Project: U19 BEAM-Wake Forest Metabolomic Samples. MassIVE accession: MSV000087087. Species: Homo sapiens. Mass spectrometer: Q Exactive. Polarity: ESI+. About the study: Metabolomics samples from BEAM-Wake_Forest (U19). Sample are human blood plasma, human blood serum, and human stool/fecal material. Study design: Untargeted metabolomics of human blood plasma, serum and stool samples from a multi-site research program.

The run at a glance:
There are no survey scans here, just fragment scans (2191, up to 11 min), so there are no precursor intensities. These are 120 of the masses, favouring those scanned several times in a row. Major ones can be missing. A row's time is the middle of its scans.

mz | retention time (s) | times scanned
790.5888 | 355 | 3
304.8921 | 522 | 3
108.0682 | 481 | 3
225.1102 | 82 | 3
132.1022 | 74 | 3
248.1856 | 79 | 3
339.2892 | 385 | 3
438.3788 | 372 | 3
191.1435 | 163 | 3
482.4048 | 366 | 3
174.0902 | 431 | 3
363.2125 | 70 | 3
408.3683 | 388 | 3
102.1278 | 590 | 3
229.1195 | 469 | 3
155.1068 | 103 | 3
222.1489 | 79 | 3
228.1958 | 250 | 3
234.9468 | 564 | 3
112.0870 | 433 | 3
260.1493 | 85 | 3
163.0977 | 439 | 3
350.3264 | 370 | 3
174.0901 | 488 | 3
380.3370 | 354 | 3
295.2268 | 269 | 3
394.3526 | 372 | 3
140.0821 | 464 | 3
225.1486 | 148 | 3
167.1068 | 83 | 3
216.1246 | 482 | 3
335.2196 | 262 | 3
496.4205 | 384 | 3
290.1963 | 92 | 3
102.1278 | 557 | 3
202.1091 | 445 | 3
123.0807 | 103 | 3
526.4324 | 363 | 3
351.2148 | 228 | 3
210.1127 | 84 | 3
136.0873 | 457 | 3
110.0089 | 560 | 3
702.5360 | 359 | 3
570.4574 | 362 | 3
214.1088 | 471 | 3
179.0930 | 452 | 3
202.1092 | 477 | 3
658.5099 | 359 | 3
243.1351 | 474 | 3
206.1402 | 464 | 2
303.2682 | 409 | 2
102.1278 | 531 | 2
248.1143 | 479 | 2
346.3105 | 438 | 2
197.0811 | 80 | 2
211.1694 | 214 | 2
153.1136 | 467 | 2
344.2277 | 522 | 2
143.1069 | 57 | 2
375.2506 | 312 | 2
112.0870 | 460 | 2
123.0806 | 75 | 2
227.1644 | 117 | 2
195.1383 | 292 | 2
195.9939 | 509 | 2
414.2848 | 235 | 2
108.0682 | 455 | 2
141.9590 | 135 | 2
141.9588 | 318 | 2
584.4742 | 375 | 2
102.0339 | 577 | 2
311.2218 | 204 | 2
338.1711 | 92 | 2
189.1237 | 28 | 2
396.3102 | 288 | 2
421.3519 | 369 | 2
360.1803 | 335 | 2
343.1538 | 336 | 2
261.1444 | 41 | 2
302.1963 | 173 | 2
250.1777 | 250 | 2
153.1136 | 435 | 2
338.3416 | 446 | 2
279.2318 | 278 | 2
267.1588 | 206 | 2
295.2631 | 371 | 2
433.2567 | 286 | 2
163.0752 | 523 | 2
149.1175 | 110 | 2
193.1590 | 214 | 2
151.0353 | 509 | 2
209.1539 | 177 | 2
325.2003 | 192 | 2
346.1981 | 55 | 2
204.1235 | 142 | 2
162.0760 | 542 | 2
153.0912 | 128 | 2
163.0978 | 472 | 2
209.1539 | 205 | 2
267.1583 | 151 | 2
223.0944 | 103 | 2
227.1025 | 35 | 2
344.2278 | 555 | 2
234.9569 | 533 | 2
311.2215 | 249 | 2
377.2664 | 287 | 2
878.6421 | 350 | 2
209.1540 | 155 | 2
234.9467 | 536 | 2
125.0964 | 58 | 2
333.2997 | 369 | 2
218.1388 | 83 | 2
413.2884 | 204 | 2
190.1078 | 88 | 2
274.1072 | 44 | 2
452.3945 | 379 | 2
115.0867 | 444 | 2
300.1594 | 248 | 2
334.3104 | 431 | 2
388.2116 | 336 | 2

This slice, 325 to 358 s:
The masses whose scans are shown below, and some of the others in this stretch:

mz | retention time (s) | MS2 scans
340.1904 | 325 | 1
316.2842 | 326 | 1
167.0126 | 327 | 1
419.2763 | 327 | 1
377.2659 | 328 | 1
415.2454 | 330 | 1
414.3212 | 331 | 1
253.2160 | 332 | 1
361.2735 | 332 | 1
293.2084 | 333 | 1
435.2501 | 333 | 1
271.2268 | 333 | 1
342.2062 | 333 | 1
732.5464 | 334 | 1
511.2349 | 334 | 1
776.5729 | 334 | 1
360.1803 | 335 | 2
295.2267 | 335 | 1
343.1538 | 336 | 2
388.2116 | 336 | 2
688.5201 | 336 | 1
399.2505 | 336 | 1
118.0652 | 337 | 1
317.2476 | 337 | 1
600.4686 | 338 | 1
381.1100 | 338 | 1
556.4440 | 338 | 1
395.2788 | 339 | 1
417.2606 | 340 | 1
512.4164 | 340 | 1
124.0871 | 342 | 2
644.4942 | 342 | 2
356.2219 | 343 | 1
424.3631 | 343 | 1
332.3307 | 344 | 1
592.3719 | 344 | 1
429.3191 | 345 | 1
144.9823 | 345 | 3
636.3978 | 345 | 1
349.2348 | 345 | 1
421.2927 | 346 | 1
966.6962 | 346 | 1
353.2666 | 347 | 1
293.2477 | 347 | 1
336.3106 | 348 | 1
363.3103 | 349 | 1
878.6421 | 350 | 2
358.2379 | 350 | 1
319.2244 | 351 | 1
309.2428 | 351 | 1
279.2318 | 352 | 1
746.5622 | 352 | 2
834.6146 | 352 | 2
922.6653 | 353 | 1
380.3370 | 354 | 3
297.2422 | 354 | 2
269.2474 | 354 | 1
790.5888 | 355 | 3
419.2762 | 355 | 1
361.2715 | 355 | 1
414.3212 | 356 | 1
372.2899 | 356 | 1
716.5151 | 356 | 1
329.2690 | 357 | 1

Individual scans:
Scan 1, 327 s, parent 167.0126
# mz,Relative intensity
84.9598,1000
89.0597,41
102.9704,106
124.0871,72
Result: Reads as inorganic or metal-containing ion.

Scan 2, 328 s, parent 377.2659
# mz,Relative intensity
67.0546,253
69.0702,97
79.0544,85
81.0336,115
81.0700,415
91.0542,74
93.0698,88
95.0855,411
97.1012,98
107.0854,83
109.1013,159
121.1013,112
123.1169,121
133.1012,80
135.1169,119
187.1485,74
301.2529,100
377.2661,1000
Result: A weak lead: MG 18:2, C21H38O4, [M+Na]+.
Assigned peaks:
  377.2661 precursor
  301.2529 C21H33O+
  187.1485 C14H19+
  135.1169 C10H15+
  133.1012 C10H13+
  123.1169 C9H15+
  121.1013 C9H13+
  109.1013 C8H13+
  107.0854 C8H11+
  97.1012 C7H13+
  95.0855 C7H11+
  93.0698 C7H9+
  91.0542 C7H7+
  81.0700 C6H9+
  81.0336 C5H5O+
  79.0544 C6H7+
  69.0702 C5H9+
  67.0546 C5H7+

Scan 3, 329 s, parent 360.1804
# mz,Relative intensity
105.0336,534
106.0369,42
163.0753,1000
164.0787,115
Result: Tentatively Di(propylene glycol) dibenzoate, CC(COCC(C)OC(=O)c1ccccc1)OC(=O)c1ccccc1 (C20H22O5, [M+NH4]+).
Assigned peaks:
  163.0753 C10H11O2+
  105.0336 C7H5O+
Ranked candidates for C20H22O5 [M+NH4]+:
  Di(propylene glycol) dibenzoate, CC(COCC(C)OC(=O)c1ccccc1)OC(=O)c1ccccc1 (0.63)
  2-(2-benzoyloxypropoxy)propyl benzoate, CC(COC(=O)c1ccccc1)OCC(C)OC(=O)c1ccccc1 (0.14)
  2-(1-benzoyloxypropan-2-yloxy)propyl benzoate, CC(COC(=O)c1ccccc1)OC(C)COC(=O)c1ccccc1 (0.06)
  3-(3-benzoyloxypropoxy)propyl benzoate, O=C(OCCCOCCCOC(=O)c1ccccc1)c1ccccc1 (0.04)
  something else (0.13)

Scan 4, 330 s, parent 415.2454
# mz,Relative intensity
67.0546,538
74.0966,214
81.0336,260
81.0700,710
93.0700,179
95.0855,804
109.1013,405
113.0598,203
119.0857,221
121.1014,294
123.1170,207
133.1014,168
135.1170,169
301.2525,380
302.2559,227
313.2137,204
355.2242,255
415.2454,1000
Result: Mass differences fit C2H4O2 to 355.2242. Low-mass fragments fit 135.1170 C10H15+, 133.1014 C10H13+, 123.1170 C9H15+, 121.1014 C9H13+, 119.0857 C9H11+, 113.0598 C6H9O2+, 109.1013 C8H13+, 95.0855 C7H11+, 93.0700 C7H9+, 81.0700 C6H9+, 81.0336 C5H5O+, 74.0966 C4H12N+, 67.0546 C5H7+. No confident formula. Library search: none.

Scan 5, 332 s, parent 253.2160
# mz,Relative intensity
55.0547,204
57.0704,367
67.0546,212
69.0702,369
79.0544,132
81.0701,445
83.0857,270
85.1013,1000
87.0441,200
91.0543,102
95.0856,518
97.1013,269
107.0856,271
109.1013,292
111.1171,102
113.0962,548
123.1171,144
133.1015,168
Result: Tentatively 10-keto palmitic acid, CCCCCCC(=O)CCCCCCCCC(=O)O (C16H30O3, [M+H-H2O]+).
Assigned peaks:
  133.1015 C10H13+
  123.1171 C9H15+
  113.0962 C7H13O+
  111.1171 C8H15+
  109.1013 C8H13+
  107.0856 C8H11+
  97.1013 C7H13+
  95.0856 C7H11+
  91.0543 C7H7+
  87.0441 C4H7O2+
  85.1013 C6H13+
  83.0857 C6H11+
  81.0701 C6H9+
  79.0544 C6H7+
  69.0702 C5H9+
  67.0546 C5H7+
  57.0704 C4H9+
  55.0547 C4H7+
Ranked candidates for C16H30O3 [M+H-H2O]+:
  10-keto palmitic acid, CCCCCCC(=O)CCCCCCCCC(=O)O (0.58)
  something else (0.42)

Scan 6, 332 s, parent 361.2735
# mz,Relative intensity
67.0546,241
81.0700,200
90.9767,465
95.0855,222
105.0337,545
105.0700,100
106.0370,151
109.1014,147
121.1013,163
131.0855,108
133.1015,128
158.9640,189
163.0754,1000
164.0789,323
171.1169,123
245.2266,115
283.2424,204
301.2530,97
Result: Ion formula C23H37O3+; adduct and structure open.
Assigned peaks:
  301.2530 C21H33O+
  283.2424 C21H31+
  245.2266 C18H29+
  171.1169 C13H15+
  163.0754 C10H11O2+
  133.1015 C10H13+
  131.0855 C10H11+
  121.1013 C9H13+
  109.1014 C8H13+
  105.0700 C8H9+
  105.0337 C7H5O+
  95.0855 C7H11+
  81.0700 C6H9+
  67.0546 C5H7+

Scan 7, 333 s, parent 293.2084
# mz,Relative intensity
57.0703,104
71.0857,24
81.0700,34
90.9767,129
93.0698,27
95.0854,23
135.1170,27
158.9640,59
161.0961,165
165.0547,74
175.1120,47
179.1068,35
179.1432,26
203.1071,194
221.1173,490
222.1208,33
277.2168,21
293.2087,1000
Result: Low-mass fragments fit 93.0698 C7H9+, 81.0700 C6H9+, 57.0703 C4H9+. No confident formula. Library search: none.

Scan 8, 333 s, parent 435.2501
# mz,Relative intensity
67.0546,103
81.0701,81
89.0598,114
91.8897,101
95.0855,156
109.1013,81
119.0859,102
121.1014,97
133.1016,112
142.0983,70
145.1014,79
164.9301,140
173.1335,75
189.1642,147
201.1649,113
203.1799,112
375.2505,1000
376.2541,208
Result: Tentative composition C23H40KO5+. Another ion of the same compound would help confirm this.

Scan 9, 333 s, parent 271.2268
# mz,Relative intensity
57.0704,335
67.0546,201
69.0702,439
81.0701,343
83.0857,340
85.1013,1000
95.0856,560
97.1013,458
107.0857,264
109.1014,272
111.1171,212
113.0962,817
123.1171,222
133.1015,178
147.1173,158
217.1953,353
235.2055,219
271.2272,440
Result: Elutes with scan 5, and the two masses fit one molecule, C16H30O3, as [M+H-H2O]+ there and [M+H]+ here. The ion is then C16H31O3+.
Assigned peaks:
  271.2272 precursor
  235.2055 C16H27O+
  217.1953 C16H25+
  147.1173 C11H15+
  133.1015 C10H13+
  123.1171 C9H15+
  113.0962 C7H13O+
  111.1171 C8H15+
  109.1014 C8H13+
  107.0857 C8H11+
  97.1013 C7H13+
  95.0856 C7H11+
  85.1013 C6H13+
  83.0857 C6H11+
  81.0701 C6H9+
  69.0702 C5H9+
  67.0546 C5H7+
  57.0704 C4H9+

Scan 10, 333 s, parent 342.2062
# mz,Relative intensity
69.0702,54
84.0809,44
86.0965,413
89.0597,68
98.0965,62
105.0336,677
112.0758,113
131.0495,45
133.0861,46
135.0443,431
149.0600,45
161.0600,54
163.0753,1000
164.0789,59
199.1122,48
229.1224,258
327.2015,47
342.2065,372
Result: Ion formula C21H28NO3+; adduct and structure open. Likely class: Benzodioxoles.
Assigned peaks:
  342.2065 precursor
  229.1224 C15H17O2+
  199.1122 C14H15O+
  163.0753 C10H11O2+
  161.0600 C10H9O2+
  149.0600 C9H9O2+
  135.0443 C8H7O2+
  131.0495 C9H7O+
  112.0758 C6H10NO+
  105.0336 C7H5O+
  98.0965 C6H12N+
  86.0965 C5H12N+
  84.0809 C5H10N+
  69.0702 C5H9+

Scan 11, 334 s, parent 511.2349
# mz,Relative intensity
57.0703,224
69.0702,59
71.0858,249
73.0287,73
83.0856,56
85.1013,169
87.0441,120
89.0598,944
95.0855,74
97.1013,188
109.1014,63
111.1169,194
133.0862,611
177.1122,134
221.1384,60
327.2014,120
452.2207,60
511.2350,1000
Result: Low-mass fragments fit 133.0862 C6H13O3+, 111.1169 C8H15+, 109.1014 C8H13+, 97.1013 C7H13+, 95.0855 C7H11+, 89.0598 C4H9O2+, 87.0441 C4H7O2+, 85.1013 C6H13+, 83.0856 C6H11+, 73.0287 C3H5O2+, 71.0858 C5H11+, 69.0702 C5H9+, 57.0703 C4H9+. Commonly read as 133.0862 (polyethylene glycol unit), 89.0598 (polyethylene glycol unit), though other structures fit. No confident formula. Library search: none.

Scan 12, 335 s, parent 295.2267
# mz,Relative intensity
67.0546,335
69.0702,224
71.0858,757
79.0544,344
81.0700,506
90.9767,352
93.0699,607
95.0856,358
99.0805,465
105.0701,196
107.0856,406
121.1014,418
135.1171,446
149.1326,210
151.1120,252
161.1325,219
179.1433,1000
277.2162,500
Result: Ion C18H31O3+, likely [M+H]+ of C18H30O3; structure open.
Assigned peaks:
  277.2162 C18H29O2+
  179.1433 C12H19O+
  161.1325 C12H17+
  151.1120 C10H15O+
  149.1326 C11H17+
  135.1171 C10H15+
  121.1014 C9H13+
  107.0856 C8H11+
  105.0701 C8H9+
  99.0805 C6H11O+
  95.0856 C7H11+
  93.0699 C7H9+
  81.0700 C6H9+
  79.0544 C6H7+
  71.0858 C5H11+
  69.0702 C5H9+
  67.0546 C5H7+

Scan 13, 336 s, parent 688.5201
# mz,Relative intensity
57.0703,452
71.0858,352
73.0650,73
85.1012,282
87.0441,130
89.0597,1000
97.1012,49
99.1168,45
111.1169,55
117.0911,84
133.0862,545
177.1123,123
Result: [M+NH4]+ of C34H70O12; a weak lead is CCCCCCCCCCCCOCCOCCOCCOCCOCCOCCOCCOCCOCCOCCOCCO or something close to it.
Assigned peaks:
  177.1123 C8H17O4+
  133.0862 C6H13O3+
  117.0911 C6H13O2+
  111.1169 C8H15+
  99.1168 C7H15+
  97.1012 C7H13+
  89.0597 C4H9O2+
  87.0441 C4H7O2+
  85.1012 C6H13+
  73.0650 C4H9O+
  71.0858 C5H11+
  57.0703 C4H9+

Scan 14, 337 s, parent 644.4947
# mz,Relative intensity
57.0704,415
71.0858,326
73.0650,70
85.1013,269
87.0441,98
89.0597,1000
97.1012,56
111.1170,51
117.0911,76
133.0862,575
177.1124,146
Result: [M+NH4]+ of C32H66O11; a weak lead is CCCCCCCCCCCCOCCOCCOCCOCCOCCOCCOCCOCCOCCOCCO or something close to it.
Assigned peaks:
  177.1124 C8H17O4+
  133.0862 C6H13O3+
  117.0911 C6H13O2+
  111.1170 C8H15+
  97.1012 C7H13+
  89.0597 C4H9O2+
  87.0441 C4H7O2+
  85.1013 C6H13+
  73.0650 C4H9O+
  71.0858 C5H11+
  57.0704 C4H9+

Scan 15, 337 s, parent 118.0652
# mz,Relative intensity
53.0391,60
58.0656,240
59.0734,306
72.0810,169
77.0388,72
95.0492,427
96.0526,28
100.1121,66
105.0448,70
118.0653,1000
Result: Ion formula C8H8N+; adduct and structure open.

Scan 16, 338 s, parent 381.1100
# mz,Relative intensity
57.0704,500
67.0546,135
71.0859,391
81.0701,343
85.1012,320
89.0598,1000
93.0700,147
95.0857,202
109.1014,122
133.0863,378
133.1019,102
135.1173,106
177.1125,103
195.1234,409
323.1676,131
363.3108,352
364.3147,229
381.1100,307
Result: Comes out with scan 3, and the two masses fit one molecule, C20H22O5, as [M+NH4]+ there and [M+K]+ here. Without that clue: Low-mass fragments fit 135.1173 C10H15+, 133.0863 C6H13O3+, 109.1014 C8H13+, 95.0857 C7H11+, 93.0700 C7H9+, 89.0598 C4H9O2+, 85.1012 C6H13+, 81.0701 C6H9+, 71.0859 C5H11+, 67.0546 C5H7+, 57.0704 C4H9+. Commonly read as 133.0863 (polyethylene glycol unit), 89.0598 (polyethylene glycol unit), though other structures fit. Ranked ion formulas (unconfirmed): C19H22ClO6+, score 0.17. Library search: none.

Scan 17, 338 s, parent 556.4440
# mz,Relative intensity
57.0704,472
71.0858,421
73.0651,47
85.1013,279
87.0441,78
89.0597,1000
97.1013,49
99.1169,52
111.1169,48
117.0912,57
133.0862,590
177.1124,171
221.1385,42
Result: [M+NH4]+ of C28H58O9; probably Octaethylene glycol monododecyl ether, CCCCCCCCCCCCOCCOCCOCCOCCOCCOCCOCCOCCO or a near isomer.
Assigned peaks:
  221.1385 C10H21O5+
  177.1124 C8H17O4+
  133.0862 C6H13O3+
  117.0912 C6H13O2+
  111.1169 C8H15+
  99.1169 C7H15+
  97.1013 C7H13+
  89.0597 C4H9O2+
  87.0441 C4H7O2+
  85.1013 C6H13+
  73.0651 C4H9O+
  71.0858 C5H11+
  57.0704 C4H9+

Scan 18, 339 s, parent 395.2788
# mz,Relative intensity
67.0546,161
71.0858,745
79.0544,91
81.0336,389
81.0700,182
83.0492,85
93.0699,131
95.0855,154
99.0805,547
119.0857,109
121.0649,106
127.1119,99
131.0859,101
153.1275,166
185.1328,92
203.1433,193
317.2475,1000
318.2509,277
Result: Ranked ion formulas (unconfirmed): C23H39O5+, score 0.87. Assuming C23H39O5+: peaks explained: 317.2475 C21H33O2+, 203.1433 C14H19O+, 185.1328 C14H17+, 153.1275 C10H17O+, 131.0859 C10H11+, 127.1119 C8H15O+, 121.0649 C8H9O+, 119.0857 C9H11+, 99.0805 C6H11O+, 95.0855 C7H11+, 93.0699 C7H9+, 83.0492 C5H7O+, 81.0700 C6H9+, 81.0336 C5H5O+, 79.0544 C6H7+, 71.0858 C5H11+, 67.0546 C5H7+. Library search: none.

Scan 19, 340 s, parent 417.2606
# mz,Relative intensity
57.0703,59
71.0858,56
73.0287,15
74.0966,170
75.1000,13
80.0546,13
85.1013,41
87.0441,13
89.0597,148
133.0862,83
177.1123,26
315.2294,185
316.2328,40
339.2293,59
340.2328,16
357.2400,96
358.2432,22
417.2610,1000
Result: Mass differences fit C2H4O2 to 357.2400. Low-mass fragments fit 133.0862 C6H13O3+, 89.0597 C4H9O2+, 87.0441 C4H7O2+, 85.1013 C6H13+, 74.0966 C4H12N+, 73.0287 C3H5O2+, 71.0858 C5H11+, 57.0703 C4H9+. Commonly read as 133.0862 (polyethylene glycol unit), 89.0597 (polyethylene glycol unit), though other structures fit. No confident formula. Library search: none.

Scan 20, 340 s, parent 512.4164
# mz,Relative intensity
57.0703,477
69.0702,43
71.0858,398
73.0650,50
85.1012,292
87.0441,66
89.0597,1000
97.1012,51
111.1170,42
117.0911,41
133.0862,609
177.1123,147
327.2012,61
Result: [M+NH4]+ of C26H54O8; a weak lead is Dodecylheptaglycol, CCCCCCCCCCCCOCCOCCOCCOCCOCCOCCOCCO or something close to it.
Assigned peaks:
  327.2012 C14H31O8+
  177.1123 C8H17O4+
  133.0862 C6H13O3+
  117.0911 C6H13O2+
  111.1170 C8H15+
  97.1012 C7H13+
  89.0597 C4H9O2+
  87.0441 C4H7O2+
  85.1012 C6H13+
  73.0650 C4H9O+
  71.0858 C5H11+
  69.0702 C5H9+
  57.0703 C4H9+

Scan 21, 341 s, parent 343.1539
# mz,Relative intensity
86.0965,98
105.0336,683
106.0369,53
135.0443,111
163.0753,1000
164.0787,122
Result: Comes out with scan 3, and the two masses fit one molecule, C20H22O5, as [M+NH4]+ there and [M+H]+ here. Tentatively Di(propylene glycol) dibenzoate, CC(COCC(C)OC(=O)c1ccccc1)OC(=O)c1ccccc1 (C20H22O5, [M+H]+).
Assigned peaks:
  163.0753 C10H11O2+
  135.0443 C8H7O2+
  105.0336 C7H5O+
Ranked candidates for C20H22O5 [M+H]+:
  Di(propylene glycol) dibenzoate, CC(COCC(C)OC(=O)c1ccccc1)OC(=O)c1ccccc1 (0.60)
  2-(2-benzoyloxypropoxy)propyl benzoate, CC(COC(=O)c1ccccc1)OCC(C)OC(=O)c1ccccc1 (0.11)
  3-(3-benzoyloxypropoxy)propyl benzoate, O=C(OCCCOCCCOC(=O)c1ccccc1)c1ccccc1 (0.10)
  2-(1-benzoyloxypropan-2-yloxy)propyl benzoate, CC(COC(=O)c1ccccc1)OC(C)COC(=O)c1ccccc1 (0.09)
  something else (0.10)

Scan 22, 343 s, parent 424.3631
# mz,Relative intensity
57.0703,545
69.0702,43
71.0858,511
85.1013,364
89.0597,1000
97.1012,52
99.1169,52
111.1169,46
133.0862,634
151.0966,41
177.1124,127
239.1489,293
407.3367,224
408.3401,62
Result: [M+NH4]+ of C22H46O6; a weak lead is Laureth-5, CCCCCCCCCCCCOCCOCCOCCOCCOCCO or something close to it.
Assigned peaks:
  407.3367 C22H47O6+
  239.1489 C10H23O6+
  151.0966 C6H15O4+
  111.1169 C8H15+
  99.1169 C7H15+
  97.1012 C7H13+
  85.1013 C6H13+
  71.0858 C5H11+
  69.0702 C5H9+
  57.0703 C4H9+

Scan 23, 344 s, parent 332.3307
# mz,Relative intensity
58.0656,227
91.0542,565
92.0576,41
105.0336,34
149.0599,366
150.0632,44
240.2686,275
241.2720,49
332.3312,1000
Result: Ion formula C23H42N+; adduct and structure open.
Assigned peaks:
  332.3312 precursor
  240.2686 C16H34N+
  91.0542 C7H7+
  58.0656 C3H8N+

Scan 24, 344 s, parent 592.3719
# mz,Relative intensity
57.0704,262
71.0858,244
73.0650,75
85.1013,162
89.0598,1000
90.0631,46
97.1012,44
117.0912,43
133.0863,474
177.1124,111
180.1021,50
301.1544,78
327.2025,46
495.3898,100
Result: [M+NH4]+ of C26H54O11S; a weak lead is CCCCCCCCCCCCOCCOCCOCCOCCOCCOCCOCCOS(=O)(=O)O or something close to it.
Assigned peaks:
  495.3898 C26H55O8+
  327.2025 C14H31O8+
  180.1021 C10H14NO2+
  177.1124 C8H17O4+
  133.0863 C6H13O3+
  117.0912 C6H13O2+
  97.1012 C7H13+
  89.0598 C4H9O2+
  85.1013 C6H13+
  73.0650 C4H9O+
  71.0858 C5H11+
  57.0704 C4H9+

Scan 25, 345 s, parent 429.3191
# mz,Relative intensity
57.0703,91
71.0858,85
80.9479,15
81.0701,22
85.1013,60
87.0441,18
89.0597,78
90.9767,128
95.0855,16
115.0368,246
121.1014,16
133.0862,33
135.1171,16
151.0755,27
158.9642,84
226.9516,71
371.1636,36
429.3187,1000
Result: Comes out with scan 22, and the two masses fit one molecule, C22H46O6, as [M+NH4]+ there and [M+Na]+ here. That would make the ion C22H46NaO6+.
Assigned peaks:
  429.3187 precursor
  151.0755 C9H11O2+
  135.1171 C10H15+
  121.1014 C9H13+
  115.0368 C3H8NaO3+
  95.0855 C7H11+
  87.0441 C4H7O2+
  85.1013 C6H13+
  81.0701 C6H9+
  71.0858 C5H11+
  57.0703 C4H9+

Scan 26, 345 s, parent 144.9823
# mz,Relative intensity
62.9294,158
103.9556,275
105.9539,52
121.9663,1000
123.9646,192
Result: Reads as inorganic or metal-containing ion.

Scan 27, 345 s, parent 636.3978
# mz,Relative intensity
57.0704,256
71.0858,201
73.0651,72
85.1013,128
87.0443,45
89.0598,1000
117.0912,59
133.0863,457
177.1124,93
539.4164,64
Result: Ion C28H62NO12S+, likely [M+NH4]+ of C28H58O12S; structure open.
Assigned peaks:
  539.4164 C28H59O9+
  177.1124 C8H17O4+
  133.0863 C6H13O3+
  117.0912 C6H13O2+
  89.0598 C4H9O2+
  87.0443 C4H7O2+
  85.1013 C6H13+
  73.0651 C4H9O+
  71.0858 C5H11+
  57.0704 C4H9+
Ranked candidates for C28H58O12S [M+NH4]+:
  CCCCCCCCCCCCOCCOCCOCCOCCOCCOCCOCCOCCOS(=O)(=O)O (0.50)
  something else (0.50)

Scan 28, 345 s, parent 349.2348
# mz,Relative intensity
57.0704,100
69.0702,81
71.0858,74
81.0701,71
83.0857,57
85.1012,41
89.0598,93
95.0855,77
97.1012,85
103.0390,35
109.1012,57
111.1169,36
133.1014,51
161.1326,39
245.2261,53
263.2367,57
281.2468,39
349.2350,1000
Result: Tentative composition C19H34NaO4+. Another ion of the same compound would help confirm this.
Assigned peaks:
  349.2350 precursor
  263.2367 C18H31O+
  245.2261 C18H29+
  161.1326 C12H17+
  133.1014 C10H13+
  111.1169 C8H15+
  109.1012 C8H13+
  103.0390 C4H7O3+
  97.1012 C7H13+
  95.0855 C7H11+
  85.1012 C6H13+
  83.0857 C6H11+
  81.0701 C6H9+
  71.0858 C5H11+
  69.0702 C5H9+
  57.0704 C4H9+

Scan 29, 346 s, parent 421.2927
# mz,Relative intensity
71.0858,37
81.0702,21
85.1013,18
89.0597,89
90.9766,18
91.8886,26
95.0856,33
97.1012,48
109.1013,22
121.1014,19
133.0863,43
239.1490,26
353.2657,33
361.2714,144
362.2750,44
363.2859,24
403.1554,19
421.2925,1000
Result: Tentative composition C23H42NaO5+.
Assigned peaks:
  421.2925 precursor
  361.2714 C21H38NaO3+
  353.2657 C19H38NaO4+
  121.1014 C9H13+
  109.1013 C8H13+
  97.1012 C7H13+
  95.0856 C7H11+
  85.1013 C6H13+
  81.0702 C6H9+
  71.0858 C5H11+

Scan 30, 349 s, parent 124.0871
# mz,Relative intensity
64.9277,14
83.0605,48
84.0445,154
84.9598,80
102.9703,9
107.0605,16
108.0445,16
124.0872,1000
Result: Tentative composition C6H10N3+.

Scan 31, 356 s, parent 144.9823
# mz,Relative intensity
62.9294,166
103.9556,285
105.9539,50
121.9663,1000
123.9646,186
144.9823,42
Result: Reads as inorganic or metal-containing ion.

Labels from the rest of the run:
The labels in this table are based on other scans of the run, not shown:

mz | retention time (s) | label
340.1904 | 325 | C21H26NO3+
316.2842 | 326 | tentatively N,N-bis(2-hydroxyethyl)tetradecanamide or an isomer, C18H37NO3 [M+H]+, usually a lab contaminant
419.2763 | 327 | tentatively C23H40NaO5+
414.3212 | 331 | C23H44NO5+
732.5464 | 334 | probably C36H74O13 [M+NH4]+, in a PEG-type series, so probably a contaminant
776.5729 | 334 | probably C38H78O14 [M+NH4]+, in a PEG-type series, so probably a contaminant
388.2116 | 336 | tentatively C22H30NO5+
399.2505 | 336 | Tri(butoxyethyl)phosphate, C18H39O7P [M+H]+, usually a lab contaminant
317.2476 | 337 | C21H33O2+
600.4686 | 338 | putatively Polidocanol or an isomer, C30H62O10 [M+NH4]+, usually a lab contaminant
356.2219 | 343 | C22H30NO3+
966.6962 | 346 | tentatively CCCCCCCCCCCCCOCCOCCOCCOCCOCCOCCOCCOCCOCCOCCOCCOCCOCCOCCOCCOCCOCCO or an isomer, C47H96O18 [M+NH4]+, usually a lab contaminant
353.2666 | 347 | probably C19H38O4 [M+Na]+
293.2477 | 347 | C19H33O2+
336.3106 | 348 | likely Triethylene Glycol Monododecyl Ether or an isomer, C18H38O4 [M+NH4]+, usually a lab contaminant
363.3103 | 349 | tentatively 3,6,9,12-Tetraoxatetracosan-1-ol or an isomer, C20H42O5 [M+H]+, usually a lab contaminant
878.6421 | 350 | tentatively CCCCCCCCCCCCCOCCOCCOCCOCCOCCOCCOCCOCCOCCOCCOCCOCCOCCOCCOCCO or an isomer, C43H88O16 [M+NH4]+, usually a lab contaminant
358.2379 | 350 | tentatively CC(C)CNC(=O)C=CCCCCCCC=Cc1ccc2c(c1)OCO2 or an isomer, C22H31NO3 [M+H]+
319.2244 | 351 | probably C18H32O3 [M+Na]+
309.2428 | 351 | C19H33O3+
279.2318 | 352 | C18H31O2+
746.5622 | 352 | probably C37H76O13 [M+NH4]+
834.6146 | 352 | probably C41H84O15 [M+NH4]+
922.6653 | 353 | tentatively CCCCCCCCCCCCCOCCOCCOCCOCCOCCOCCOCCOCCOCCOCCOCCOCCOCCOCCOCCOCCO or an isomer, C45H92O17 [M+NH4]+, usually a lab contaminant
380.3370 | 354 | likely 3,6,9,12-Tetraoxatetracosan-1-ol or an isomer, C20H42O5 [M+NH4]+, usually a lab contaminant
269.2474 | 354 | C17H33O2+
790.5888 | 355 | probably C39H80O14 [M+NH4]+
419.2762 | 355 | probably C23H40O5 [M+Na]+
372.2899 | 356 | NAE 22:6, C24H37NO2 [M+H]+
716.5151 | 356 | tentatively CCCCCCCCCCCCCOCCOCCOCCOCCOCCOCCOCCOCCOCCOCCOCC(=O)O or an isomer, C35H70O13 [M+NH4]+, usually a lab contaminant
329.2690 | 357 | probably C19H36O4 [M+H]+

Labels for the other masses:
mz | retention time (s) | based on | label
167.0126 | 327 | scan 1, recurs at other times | probably an inorganic or metal-containing ion (perhaps background, or a peak's tail)
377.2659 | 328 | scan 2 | tentatively MG 18:2, C21H38O4 [M+Na]+
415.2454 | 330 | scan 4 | unknown
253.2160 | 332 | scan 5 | tentatively 10-keto palmitic acid, C16H30O3 [M+H-H2O]+
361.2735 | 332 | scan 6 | C23H37O3+
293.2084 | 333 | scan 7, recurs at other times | unknown (perhaps background, or a peak's tail)
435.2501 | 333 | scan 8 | tentatively C23H40KO5+
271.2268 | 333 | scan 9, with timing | probably [M+H]+ of the molecule that gives 253.2160 (tentatively 10-keto palmitic acid)
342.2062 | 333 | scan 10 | C21H28NO3+
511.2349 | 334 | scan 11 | unknown
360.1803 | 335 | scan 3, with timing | probably [M+NH4]+ of the molecule that gives 343.1538 (tentatively Di(propylene glycol) dibenzoate), usually a lab contaminant
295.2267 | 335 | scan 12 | probably C18H30O3 [M+H]+
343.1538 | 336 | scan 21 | tentatively Di(propylene glycol) dibenzoate, C20H22O5 [M+H]+, usually a lab contaminant
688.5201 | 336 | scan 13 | tentatively CCCCCCCCCCCCOCCOCCOCCOCCOCCOCCOCCOCCOCCOCCOCCO or an isomer, C34H70O12 [M+NH4]+, usually a lab contaminant
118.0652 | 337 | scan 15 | probably C8H8N+
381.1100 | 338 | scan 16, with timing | probably [M+K]+ of the molecule that gives 343.1538 (tentatively Di(propylene glycol) dibenzoate), usually a lab contaminant
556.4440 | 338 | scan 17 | likely Octaethylene glycol monododecyl ether or an isomer, C28H58O9 [M+NH4]+, usually a lab contaminant
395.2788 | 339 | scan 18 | unknown
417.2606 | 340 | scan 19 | unknown
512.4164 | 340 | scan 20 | tentatively Dodecylheptaglycol or an isomer, C26H54O8 [M+NH4]+, usually a lab contaminant
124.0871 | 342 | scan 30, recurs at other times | tentatively C6H10N3+ (perhaps background, or a peak's tail)
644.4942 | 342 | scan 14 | tentatively CCCCCCCCCCCCOCCOCCOCCOCCOCCOCCOCCOCCOCCOCCO or an isomer, C32H66O11 [M+NH4]+, usually a lab contaminant
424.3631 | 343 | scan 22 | tentatively Laureth-5 or an isomer, C22H46O6 [M+NH4]+, usually a lab contaminant
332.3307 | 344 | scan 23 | C23H42N+
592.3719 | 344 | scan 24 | tentatively CCCCCCCCCCCCOCCOCCOCCOCCOCCOCCOCCOS(=O)(=O)O or an isomer, C26H54O11S [M+NH4]+, usually a lab contaminant
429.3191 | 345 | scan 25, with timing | probably [M+Na]+ of the molecule that gives 424.3631 (tentatively Laureth-5 or an isomer), usually a lab contaminant
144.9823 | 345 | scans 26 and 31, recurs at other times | probably an inorganic or metal-containing ion (perhaps background, or a peak's tail)
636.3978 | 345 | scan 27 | probably C28H58O12S [M+NH4]+
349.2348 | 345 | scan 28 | tentatively C19H34NaO4+
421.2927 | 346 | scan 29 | tentatively C23H42NaO5+
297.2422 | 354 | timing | probably [M+H]+ of the molecule that gives 319.2244 (C18H32O3)
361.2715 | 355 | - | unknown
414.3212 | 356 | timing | probably [M+NH4]+ of the molecule that gives 419.2762 (C23H40O5)

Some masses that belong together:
- At 332 s, 2 masses probably come from one molecule, tentatively 10-keto palmitic acid (C16H30O3): 253.2160 [M+H-H2O]+ and 271.2268 [M+H]+.
- At 336 s, 3 masses probably come from one molecule, tentatively Di(propylene glycol) dibenzoate (C20H22O5), usually a lab contaminant: 343.1538 [M+H]+, 360.1803 [M+NH4]+ and 381.1100 [M+K]+.
- At 343 s, 2 masses probably come from one molecule, tentatively Laureth-5 or an isomer (C22H46O6), usually a lab contaminant: 424.3631 [M+NH4]+ and 429.3191 [M+Na]+.
- At 351 s, 2 masses probably come from one molecule, C18H32O3: 319.2244 [M+Na]+ and 297.2422 [M+H]+.
- At 355 s, 2 masses probably come from one molecule, C23H40O5: 419.2762 [M+Na]+ and 414.3212 [M+NH4]+.